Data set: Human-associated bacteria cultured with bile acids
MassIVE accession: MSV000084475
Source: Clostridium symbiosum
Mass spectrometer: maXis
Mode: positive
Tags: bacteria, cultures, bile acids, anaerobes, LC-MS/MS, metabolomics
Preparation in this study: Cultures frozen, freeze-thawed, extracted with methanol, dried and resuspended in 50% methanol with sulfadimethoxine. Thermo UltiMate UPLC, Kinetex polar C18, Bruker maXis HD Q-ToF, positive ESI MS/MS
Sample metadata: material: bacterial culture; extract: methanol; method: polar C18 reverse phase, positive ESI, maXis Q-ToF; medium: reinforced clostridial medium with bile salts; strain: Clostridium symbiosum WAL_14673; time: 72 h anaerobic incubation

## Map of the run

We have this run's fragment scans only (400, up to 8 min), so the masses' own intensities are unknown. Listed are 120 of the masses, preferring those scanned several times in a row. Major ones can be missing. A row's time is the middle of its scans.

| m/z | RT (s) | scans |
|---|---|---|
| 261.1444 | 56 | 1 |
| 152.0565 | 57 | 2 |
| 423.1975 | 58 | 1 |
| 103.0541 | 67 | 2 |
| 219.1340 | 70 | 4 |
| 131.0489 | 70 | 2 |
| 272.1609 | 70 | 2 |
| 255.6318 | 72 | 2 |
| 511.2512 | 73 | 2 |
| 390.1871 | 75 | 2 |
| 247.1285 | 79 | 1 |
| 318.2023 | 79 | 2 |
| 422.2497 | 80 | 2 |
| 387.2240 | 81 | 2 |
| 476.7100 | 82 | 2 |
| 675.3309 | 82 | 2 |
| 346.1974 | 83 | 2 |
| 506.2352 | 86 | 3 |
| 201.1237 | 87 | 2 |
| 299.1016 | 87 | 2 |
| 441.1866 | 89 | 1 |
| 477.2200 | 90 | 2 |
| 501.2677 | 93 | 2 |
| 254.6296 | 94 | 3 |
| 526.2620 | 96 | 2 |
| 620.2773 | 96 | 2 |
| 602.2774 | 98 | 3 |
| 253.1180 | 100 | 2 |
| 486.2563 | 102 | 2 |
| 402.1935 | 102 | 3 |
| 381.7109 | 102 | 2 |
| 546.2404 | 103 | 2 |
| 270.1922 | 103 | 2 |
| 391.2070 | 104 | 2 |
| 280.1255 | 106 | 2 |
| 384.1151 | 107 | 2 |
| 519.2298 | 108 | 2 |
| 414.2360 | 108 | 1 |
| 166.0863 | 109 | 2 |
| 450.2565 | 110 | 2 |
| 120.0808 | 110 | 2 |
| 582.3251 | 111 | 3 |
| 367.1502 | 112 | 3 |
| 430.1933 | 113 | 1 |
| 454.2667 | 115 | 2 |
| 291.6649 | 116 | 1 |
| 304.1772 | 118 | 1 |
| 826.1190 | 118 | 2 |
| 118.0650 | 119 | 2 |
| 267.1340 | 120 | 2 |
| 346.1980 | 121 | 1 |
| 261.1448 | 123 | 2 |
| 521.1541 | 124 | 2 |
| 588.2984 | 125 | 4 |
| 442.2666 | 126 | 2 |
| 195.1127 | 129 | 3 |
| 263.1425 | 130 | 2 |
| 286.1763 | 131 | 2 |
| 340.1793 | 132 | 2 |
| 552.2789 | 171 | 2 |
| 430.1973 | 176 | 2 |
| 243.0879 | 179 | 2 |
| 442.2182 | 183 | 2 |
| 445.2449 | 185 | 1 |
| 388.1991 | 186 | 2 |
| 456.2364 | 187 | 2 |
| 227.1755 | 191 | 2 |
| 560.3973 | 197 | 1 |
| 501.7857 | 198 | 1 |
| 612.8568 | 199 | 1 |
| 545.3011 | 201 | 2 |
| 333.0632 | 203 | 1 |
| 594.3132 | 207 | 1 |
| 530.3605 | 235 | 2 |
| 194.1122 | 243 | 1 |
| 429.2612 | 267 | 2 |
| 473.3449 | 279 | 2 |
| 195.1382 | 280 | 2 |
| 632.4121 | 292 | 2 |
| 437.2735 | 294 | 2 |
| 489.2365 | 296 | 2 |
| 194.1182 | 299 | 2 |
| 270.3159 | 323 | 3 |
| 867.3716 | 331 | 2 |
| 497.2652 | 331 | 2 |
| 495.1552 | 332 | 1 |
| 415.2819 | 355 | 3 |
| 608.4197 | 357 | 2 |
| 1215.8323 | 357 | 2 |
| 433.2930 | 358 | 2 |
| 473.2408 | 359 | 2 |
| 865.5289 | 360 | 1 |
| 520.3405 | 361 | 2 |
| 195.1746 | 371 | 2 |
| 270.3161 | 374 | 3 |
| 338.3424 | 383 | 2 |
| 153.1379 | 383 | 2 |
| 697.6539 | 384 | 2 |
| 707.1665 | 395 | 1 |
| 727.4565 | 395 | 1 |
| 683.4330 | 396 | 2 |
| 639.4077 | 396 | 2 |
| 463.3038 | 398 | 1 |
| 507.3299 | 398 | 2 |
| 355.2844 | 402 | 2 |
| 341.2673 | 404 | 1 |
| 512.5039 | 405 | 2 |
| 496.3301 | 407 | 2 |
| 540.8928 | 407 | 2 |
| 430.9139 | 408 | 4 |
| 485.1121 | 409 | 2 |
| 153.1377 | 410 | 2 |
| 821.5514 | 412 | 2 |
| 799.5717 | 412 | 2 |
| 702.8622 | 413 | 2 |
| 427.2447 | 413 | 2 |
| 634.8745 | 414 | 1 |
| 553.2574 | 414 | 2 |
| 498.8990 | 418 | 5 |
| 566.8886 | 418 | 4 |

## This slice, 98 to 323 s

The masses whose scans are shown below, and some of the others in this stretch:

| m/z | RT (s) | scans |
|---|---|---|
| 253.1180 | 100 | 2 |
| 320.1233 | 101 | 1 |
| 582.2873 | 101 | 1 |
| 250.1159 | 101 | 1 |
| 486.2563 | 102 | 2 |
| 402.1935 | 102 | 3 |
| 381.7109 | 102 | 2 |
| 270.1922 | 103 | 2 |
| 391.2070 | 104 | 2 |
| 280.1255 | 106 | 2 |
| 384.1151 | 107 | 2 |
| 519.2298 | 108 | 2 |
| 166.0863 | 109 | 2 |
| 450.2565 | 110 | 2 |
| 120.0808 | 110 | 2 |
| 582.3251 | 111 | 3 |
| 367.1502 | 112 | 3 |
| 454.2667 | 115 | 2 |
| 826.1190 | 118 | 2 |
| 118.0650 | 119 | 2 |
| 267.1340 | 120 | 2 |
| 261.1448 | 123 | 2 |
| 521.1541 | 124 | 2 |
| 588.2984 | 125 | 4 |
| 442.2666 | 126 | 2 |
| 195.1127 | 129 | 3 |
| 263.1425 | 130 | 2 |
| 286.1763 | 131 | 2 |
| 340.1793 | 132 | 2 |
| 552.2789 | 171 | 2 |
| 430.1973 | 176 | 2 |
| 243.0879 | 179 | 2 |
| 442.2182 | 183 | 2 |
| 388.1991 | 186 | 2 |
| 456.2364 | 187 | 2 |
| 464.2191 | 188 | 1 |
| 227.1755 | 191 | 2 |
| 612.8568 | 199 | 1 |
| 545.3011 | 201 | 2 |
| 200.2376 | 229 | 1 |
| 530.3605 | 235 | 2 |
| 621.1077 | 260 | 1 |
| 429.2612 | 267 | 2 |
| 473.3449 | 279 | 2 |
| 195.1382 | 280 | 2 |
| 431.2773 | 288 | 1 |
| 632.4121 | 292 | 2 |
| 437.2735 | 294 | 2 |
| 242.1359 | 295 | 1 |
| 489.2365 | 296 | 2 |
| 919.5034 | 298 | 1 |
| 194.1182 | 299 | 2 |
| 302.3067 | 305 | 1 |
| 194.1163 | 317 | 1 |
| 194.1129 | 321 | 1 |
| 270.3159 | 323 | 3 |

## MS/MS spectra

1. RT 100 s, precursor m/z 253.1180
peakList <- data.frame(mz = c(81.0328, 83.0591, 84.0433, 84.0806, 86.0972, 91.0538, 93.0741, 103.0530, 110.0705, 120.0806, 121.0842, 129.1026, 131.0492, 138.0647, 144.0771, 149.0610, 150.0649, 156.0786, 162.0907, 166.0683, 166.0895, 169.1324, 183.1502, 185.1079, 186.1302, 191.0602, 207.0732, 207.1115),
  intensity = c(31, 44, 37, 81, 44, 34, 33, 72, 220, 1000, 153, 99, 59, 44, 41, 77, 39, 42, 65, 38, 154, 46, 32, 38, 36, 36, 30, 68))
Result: Tentatively Ser-phe, NC(CO)C(=O)NC(Cc1ccccc1)C(=O)O or a related isomer (C12H16N2O4, [M+H]+). Confidence 0.63. Class: Carboxylic acids and derivatives.
Fragment ions:
  84.0806: C5H10N+
  86.0972: C5H12N+
  120.0806: C8H10N+
  129.1026: C6H13N2O+
  131.0492: C9H7O+
  162.0907: C10H12NO+ (loss of C2H5NO3)
  169.1324: C9H17N2O+ (loss of C3O3)
  207.1115: C11H15N2O2+ (loss of CH2O2)

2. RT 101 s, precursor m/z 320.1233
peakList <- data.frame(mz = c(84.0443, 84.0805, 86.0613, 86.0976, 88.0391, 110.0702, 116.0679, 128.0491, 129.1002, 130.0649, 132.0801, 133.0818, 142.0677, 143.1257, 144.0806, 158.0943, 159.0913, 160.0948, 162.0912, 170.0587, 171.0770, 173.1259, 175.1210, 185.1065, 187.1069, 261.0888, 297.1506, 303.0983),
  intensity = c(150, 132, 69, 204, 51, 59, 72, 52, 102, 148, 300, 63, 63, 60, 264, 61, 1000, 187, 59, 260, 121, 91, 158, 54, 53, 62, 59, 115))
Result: Likely Tryptophyl-Aspartate, NC(Cc1c[nH]c2ccccc12)C(=O)NC(CC(=O)O)C(=O)O or a close isomer (C15H17N3O5, [M+H]+). Confidence 0.72. Class: Carboxylic acids and derivatives.
Fragment ions:
  84.0443: C4H6NO+
  84.0805: C5H10N+
  88.0391: C3H6NO2+
  110.0702: C5H8N3+
  128.0491: C9H6N+
  130.0649: C9H8N+
  132.0801: C9H10N+
  144.0806: C10H10N+
  159.0913: C10H11N2+
  162.0912: C10H12NO+
  171.0770: C7H11N2O3+
  185.1065: C12H13N2+
  303.0983: C15H15N2O5+ (loss of NH3)

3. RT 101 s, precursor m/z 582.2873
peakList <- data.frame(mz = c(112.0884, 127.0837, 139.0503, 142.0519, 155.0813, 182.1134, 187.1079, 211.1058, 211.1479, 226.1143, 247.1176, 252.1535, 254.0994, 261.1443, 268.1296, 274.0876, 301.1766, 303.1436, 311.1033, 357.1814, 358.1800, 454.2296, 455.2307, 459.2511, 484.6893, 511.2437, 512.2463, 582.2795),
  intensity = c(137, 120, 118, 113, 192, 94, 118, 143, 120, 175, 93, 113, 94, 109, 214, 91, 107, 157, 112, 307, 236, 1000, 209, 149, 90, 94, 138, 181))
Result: Tentative composition C25H40N7O9+. This scan alone may not settle the call. Confidence 0.63.
Fragment ions:
  139.0503: C6H7N2O2+
  142.0519: C9H6N2+•
  155.0813: C7H11N2O2+
  182.1134: C5H16N3O4+
  187.1079: C8H15N2O3+
  211.1479: C16H19+
  226.1143: C5H16N5O5+
  357.1814: C20H25N2O4+
  454.2296: C20H32N5O7+
  512.2463: C21H34N7O8+ (loss of C4H6O)

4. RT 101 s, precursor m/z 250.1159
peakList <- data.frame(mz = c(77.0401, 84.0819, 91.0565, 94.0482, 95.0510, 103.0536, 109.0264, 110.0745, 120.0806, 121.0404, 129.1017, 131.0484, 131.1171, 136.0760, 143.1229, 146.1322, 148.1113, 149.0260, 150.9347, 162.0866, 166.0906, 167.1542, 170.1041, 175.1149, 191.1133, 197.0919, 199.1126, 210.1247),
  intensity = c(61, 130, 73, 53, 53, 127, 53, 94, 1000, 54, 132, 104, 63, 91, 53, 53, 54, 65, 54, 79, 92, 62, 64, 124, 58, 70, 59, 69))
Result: Tentative composition C10H17N3NaO3+. This ion alone may not settle the call. Confidence 0.61.
Fragment ions:
  103.0536: C8H7+
  109.0264: C4H6NaO2+
  120.0806: C8H10N+
  121.0404: C6H5N2O+
  129.1017: C6H13N2O+
  131.0484: C9H7O+
  131.1171: C6H15N2O+
  136.0760: C8H10NO+
  162.0866: C5H12N3O3+ (loss of C5H5Na)
  197.0919: C9H13N2O3+ (loss of CH4NNa)

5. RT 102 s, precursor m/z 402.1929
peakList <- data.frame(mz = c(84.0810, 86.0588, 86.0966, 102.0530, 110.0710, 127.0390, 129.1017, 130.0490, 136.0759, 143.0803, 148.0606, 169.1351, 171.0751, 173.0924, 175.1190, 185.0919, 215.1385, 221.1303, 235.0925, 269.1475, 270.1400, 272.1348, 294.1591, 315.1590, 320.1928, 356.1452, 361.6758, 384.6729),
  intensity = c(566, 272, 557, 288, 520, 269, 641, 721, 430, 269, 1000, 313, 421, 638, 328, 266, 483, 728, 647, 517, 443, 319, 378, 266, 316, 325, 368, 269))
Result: Small ions: 136.0759 C8H10NO+, 130.0490 C5H8NO3+, 127.0390 C6H7O3+, 110.0710 C5H8N3+, 86.0966 C5H12N+, 84.0810 C5H10N+. Formula: undetermined. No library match.

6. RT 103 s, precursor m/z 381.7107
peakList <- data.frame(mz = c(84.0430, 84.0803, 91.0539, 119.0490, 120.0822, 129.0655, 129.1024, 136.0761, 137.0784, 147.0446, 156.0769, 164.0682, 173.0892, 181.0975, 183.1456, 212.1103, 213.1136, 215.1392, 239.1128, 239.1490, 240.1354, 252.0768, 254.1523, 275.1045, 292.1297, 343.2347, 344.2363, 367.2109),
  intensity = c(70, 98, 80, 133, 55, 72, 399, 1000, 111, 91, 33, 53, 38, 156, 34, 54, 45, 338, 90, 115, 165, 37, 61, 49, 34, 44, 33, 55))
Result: Small ions: 136.0761 C8H10NO+, 129.1024 C6H13N2O+, 129.0655 C5H9N2O2+, 91.0539 C7H7+, 84.0803 C5H10N+. Formula: undetermined. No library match.

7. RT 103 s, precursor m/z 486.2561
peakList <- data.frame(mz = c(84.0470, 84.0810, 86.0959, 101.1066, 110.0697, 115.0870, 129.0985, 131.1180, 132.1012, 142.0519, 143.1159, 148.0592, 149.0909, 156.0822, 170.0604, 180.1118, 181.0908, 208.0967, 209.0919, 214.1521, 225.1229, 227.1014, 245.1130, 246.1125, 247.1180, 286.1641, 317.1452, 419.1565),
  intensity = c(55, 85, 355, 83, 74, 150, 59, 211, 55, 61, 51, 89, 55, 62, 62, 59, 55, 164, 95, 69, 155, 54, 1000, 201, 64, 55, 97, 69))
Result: Tentative composition C21H36N5O8+. Confidence 0.56.
Fragment ions:
  84.0810: C5H10N+
  86.0959: C5H12N+
  101.1066: C5H13N2+
  115.0870: C5H11N2O+
  131.1180: C6H15N2O+
  132.1012: C6H14NO2+
  170.0604: C11H8NO+
  180.1118: C9H14N3O+
  208.0967: C11H14NO3+
  209.0919: C10H13N2O3+
  225.1229: C11H17N2O3+
  227.1014: C10H15N2O4+
  245.1130: C10H17N2O5+
  246.1125: C14H16NO3+
  286.1641: C14H24NO5+
  317.1452: C12H21N4O6+

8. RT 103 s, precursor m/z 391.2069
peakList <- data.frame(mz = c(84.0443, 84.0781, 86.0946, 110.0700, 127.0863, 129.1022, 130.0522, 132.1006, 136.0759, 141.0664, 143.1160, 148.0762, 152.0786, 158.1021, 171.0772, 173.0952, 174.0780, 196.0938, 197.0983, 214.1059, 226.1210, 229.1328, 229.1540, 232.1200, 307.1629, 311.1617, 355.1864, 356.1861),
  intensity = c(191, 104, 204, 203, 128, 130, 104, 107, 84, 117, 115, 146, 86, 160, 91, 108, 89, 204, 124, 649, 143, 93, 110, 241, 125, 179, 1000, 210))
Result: Likely formula C17H30N2O8 ([M+H]+, ion C17H31N2O8+). This scan alone may not settle the call. Confidence 0.76.
Fragment ions:
  84.0443: C4H6NO+
  127.0863: C6H11N2O+
  129.1022: C6H13N2O+
  130.0522: C8H6N2+•
  136.0759: C8H10NO+
  141.0664: C6H9N2O2+
  148.0762: C9H10NO+
  171.0772: C7H11N2O3+
  173.0952: C12H13O+
  214.1059: C10H16NO4+
  226.1210: C15H16NO+
  229.1328: C14H17N2O+
  229.1540: C11H21N2O3+
  355.1864: C17H27N2O6+ (loss of 2 H2O)

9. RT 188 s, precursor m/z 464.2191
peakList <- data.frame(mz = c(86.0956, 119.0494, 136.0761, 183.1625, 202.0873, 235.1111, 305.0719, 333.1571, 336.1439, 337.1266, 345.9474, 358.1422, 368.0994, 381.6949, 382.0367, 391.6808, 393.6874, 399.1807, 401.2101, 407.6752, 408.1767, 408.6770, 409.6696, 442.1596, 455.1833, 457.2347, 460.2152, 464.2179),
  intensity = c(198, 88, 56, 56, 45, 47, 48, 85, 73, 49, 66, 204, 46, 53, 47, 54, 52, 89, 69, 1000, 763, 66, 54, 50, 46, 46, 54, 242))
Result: Small ions: 136.0761 C8H10NO+, 86.0956 C5H12N+. Formula: undetermined. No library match.

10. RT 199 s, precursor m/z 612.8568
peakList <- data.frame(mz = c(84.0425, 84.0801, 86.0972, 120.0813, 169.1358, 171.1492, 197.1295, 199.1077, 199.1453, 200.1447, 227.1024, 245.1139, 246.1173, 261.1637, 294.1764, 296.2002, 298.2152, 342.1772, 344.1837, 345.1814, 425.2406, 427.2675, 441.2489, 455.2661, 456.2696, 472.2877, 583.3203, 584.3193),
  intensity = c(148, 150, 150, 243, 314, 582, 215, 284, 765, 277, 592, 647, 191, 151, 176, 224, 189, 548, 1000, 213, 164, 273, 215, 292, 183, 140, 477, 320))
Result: Small ions: 171.1492 C9H19N2O+, 120.0813 C8H10N+, 86.0972 C5H12N+, 84.0801 C5H10N+. Formula: undetermined. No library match.

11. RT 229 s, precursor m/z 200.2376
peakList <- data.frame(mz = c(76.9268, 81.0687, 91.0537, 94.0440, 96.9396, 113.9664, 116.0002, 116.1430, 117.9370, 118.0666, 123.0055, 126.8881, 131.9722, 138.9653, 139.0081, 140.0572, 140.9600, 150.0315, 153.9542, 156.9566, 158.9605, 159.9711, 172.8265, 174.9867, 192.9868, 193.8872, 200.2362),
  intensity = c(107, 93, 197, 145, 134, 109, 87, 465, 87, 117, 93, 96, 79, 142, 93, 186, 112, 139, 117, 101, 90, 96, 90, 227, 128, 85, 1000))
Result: Tentative composition C13H30N+. Much of the strong signal is not assigned to this ion.

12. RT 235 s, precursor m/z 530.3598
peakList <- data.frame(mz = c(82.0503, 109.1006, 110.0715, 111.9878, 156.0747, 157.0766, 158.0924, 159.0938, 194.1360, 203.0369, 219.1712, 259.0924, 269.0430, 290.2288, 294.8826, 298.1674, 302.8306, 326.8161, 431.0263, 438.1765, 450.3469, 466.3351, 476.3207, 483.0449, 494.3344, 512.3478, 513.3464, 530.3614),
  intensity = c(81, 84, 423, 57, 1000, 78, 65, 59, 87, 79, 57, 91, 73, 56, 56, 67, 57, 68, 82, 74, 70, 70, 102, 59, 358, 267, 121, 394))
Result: The ion is C30H48N3O5+.

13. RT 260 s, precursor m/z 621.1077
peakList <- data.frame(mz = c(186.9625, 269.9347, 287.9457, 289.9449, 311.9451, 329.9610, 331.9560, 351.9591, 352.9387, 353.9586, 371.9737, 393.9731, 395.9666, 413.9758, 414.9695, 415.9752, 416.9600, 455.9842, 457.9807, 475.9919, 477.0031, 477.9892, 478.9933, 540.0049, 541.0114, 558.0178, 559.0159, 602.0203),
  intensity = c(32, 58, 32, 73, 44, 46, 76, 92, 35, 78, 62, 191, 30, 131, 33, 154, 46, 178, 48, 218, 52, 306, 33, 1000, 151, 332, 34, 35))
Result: Likely inorganic or metal-containing ion. Confidence 0.65.

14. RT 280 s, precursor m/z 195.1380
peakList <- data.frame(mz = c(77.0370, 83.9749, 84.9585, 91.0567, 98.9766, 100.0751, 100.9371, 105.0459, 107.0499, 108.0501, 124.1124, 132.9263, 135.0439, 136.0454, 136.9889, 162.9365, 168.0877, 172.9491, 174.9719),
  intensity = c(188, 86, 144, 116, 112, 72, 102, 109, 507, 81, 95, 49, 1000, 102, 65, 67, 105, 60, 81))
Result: Tentative composition C12H19O2+. This scan alone may not settle the call. Much of the strong signal is not assigned to this ion.

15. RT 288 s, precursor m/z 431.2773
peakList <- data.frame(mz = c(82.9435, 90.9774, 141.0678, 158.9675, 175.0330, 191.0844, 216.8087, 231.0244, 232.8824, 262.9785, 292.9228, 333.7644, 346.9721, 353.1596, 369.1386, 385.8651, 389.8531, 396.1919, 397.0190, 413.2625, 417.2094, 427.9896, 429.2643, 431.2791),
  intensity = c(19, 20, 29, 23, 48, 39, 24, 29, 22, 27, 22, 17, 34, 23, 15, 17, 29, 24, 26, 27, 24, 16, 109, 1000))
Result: The ion is C24H40NaO5+. This scan alone may not settle the call.

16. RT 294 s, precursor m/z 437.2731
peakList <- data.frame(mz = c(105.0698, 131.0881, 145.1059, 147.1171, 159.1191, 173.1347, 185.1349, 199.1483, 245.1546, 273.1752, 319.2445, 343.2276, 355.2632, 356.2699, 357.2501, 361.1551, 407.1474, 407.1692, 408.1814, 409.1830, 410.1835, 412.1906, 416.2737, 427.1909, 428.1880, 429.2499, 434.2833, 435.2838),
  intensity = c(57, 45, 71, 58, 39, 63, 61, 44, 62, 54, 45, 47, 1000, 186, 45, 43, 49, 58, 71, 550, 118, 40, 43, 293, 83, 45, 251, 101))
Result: Tentative composition C25H41O4S+. This scan alone may not settle the call. Much of the strong signal is not assigned to this ion.

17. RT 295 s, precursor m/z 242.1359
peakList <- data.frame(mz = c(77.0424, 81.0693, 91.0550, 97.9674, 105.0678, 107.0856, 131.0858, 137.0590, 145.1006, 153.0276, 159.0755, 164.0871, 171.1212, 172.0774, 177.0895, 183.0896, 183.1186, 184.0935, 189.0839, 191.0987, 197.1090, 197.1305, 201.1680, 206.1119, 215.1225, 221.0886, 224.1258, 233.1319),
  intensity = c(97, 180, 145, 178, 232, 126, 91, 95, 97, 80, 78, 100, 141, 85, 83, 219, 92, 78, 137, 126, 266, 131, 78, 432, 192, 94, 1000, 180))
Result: Neutral losses: H2O to 224.1258. Formula: undetermined. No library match.

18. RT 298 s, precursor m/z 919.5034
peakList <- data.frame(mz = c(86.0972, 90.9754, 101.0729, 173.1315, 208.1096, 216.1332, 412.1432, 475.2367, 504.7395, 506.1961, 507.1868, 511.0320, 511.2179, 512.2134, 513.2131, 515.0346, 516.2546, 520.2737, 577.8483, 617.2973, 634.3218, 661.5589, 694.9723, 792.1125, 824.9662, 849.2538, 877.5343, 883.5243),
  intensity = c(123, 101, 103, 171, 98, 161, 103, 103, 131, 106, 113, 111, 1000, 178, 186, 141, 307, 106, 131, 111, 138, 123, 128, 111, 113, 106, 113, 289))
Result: Neutral losses: HCl to 883.5243. Small ions: 173.1315 C13H17+, 86.0972 C5H12N+. Formula: undetermined. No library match.

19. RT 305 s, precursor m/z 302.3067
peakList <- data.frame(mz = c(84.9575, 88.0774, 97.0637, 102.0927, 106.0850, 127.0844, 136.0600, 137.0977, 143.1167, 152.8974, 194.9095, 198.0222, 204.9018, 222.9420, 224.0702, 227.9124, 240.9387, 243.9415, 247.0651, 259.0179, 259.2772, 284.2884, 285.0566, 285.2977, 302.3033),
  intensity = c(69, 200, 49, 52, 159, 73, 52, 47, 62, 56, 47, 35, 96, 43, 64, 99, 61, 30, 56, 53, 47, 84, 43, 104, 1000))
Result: The ion is C18H40NO2+. This scan alone may not settle the call.

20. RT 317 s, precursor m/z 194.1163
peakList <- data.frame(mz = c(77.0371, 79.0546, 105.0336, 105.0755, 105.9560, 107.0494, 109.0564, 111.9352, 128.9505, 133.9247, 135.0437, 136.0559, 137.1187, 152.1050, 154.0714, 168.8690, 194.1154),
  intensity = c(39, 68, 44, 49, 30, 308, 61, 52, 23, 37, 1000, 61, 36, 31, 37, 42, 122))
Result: The ion is C11H16NO2+. This scan alone may not settle the call. Confidence 0.94.
Fragment ions:
  79.0546: C6H7+
  105.0336: C7H5O+ (loss of C4H11NO)
  107.0494: C7H7O+ (loss of C4H9NO)
  135.0437: C8H7O2+ (loss of C3H9N)
  194.1154: precursor

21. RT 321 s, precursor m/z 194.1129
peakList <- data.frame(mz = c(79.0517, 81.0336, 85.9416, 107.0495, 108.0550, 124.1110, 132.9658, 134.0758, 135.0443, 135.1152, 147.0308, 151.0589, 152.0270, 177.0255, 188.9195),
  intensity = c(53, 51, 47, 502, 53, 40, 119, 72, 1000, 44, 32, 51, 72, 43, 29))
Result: Formula: undetermined. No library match.

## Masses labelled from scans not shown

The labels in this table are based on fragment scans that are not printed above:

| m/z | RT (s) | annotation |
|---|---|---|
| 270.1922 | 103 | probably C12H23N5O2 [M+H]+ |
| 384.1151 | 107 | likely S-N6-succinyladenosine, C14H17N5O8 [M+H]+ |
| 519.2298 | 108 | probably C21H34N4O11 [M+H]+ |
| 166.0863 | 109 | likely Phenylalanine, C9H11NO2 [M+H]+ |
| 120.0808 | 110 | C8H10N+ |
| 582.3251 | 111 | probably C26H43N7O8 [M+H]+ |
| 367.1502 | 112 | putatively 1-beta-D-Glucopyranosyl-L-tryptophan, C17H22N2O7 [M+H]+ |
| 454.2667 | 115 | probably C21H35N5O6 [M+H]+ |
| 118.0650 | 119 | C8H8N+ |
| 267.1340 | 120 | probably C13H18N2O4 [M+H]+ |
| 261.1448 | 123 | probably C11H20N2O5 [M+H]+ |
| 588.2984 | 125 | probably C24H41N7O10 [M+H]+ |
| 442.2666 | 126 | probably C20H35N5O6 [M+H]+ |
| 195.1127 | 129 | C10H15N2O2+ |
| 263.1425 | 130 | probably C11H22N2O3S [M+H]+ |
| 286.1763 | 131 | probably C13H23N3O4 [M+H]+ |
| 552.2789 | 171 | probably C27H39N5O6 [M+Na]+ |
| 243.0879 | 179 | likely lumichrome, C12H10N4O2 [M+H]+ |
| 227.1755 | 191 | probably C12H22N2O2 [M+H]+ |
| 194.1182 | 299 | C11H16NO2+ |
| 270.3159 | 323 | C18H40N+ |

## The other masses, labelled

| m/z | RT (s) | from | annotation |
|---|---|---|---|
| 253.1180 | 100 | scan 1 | tentatively Ser-phe or an isomer, C12H16N2O4 [M+H]+ |
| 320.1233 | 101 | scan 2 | likely Tryptophyl-Aspartate or an isomer, C15H17N3O5 [M+H]+ |
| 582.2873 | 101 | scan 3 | tentatively C25H40N7O9+ |
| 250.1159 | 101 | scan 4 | tentatively C10H17N3NaO3+ |
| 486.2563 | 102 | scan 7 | tentatively C21H36N5O8+ |
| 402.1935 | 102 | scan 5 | unlabelled |
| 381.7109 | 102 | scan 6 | unlabelled |
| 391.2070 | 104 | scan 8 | probably C17H30N2O8 [M+H]+ |
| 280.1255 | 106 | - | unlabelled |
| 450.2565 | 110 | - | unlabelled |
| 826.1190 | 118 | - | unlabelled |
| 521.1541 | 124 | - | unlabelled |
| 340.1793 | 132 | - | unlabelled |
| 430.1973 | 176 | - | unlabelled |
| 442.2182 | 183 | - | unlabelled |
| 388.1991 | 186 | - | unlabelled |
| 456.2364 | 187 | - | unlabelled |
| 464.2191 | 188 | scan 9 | unlabelled |
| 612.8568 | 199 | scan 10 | unlabelled |
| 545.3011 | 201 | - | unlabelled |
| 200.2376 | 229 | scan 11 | tentatively C13H30N+ (the spectrum may be mixed) |
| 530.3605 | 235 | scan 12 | probably C30H48N3O5+ |
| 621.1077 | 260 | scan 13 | probably an inorganic or metal-containing ion |
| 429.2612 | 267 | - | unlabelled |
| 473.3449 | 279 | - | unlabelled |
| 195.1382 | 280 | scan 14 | tentatively C12H19O2+ (the spectrum may be mixed) |
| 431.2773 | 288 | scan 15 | probably C24H40NaO5+ |
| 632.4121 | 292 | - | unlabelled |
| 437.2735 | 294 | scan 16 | tentatively C25H41O4S+ (the spectrum may be mixed) |
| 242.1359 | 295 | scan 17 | unlabelled |
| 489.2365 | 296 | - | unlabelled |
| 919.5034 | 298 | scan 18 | unlabelled |
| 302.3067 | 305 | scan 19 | probably C18H40NO2+ |
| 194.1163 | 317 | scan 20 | probably C11H16NO2+ |
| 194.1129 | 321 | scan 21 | unlabelled |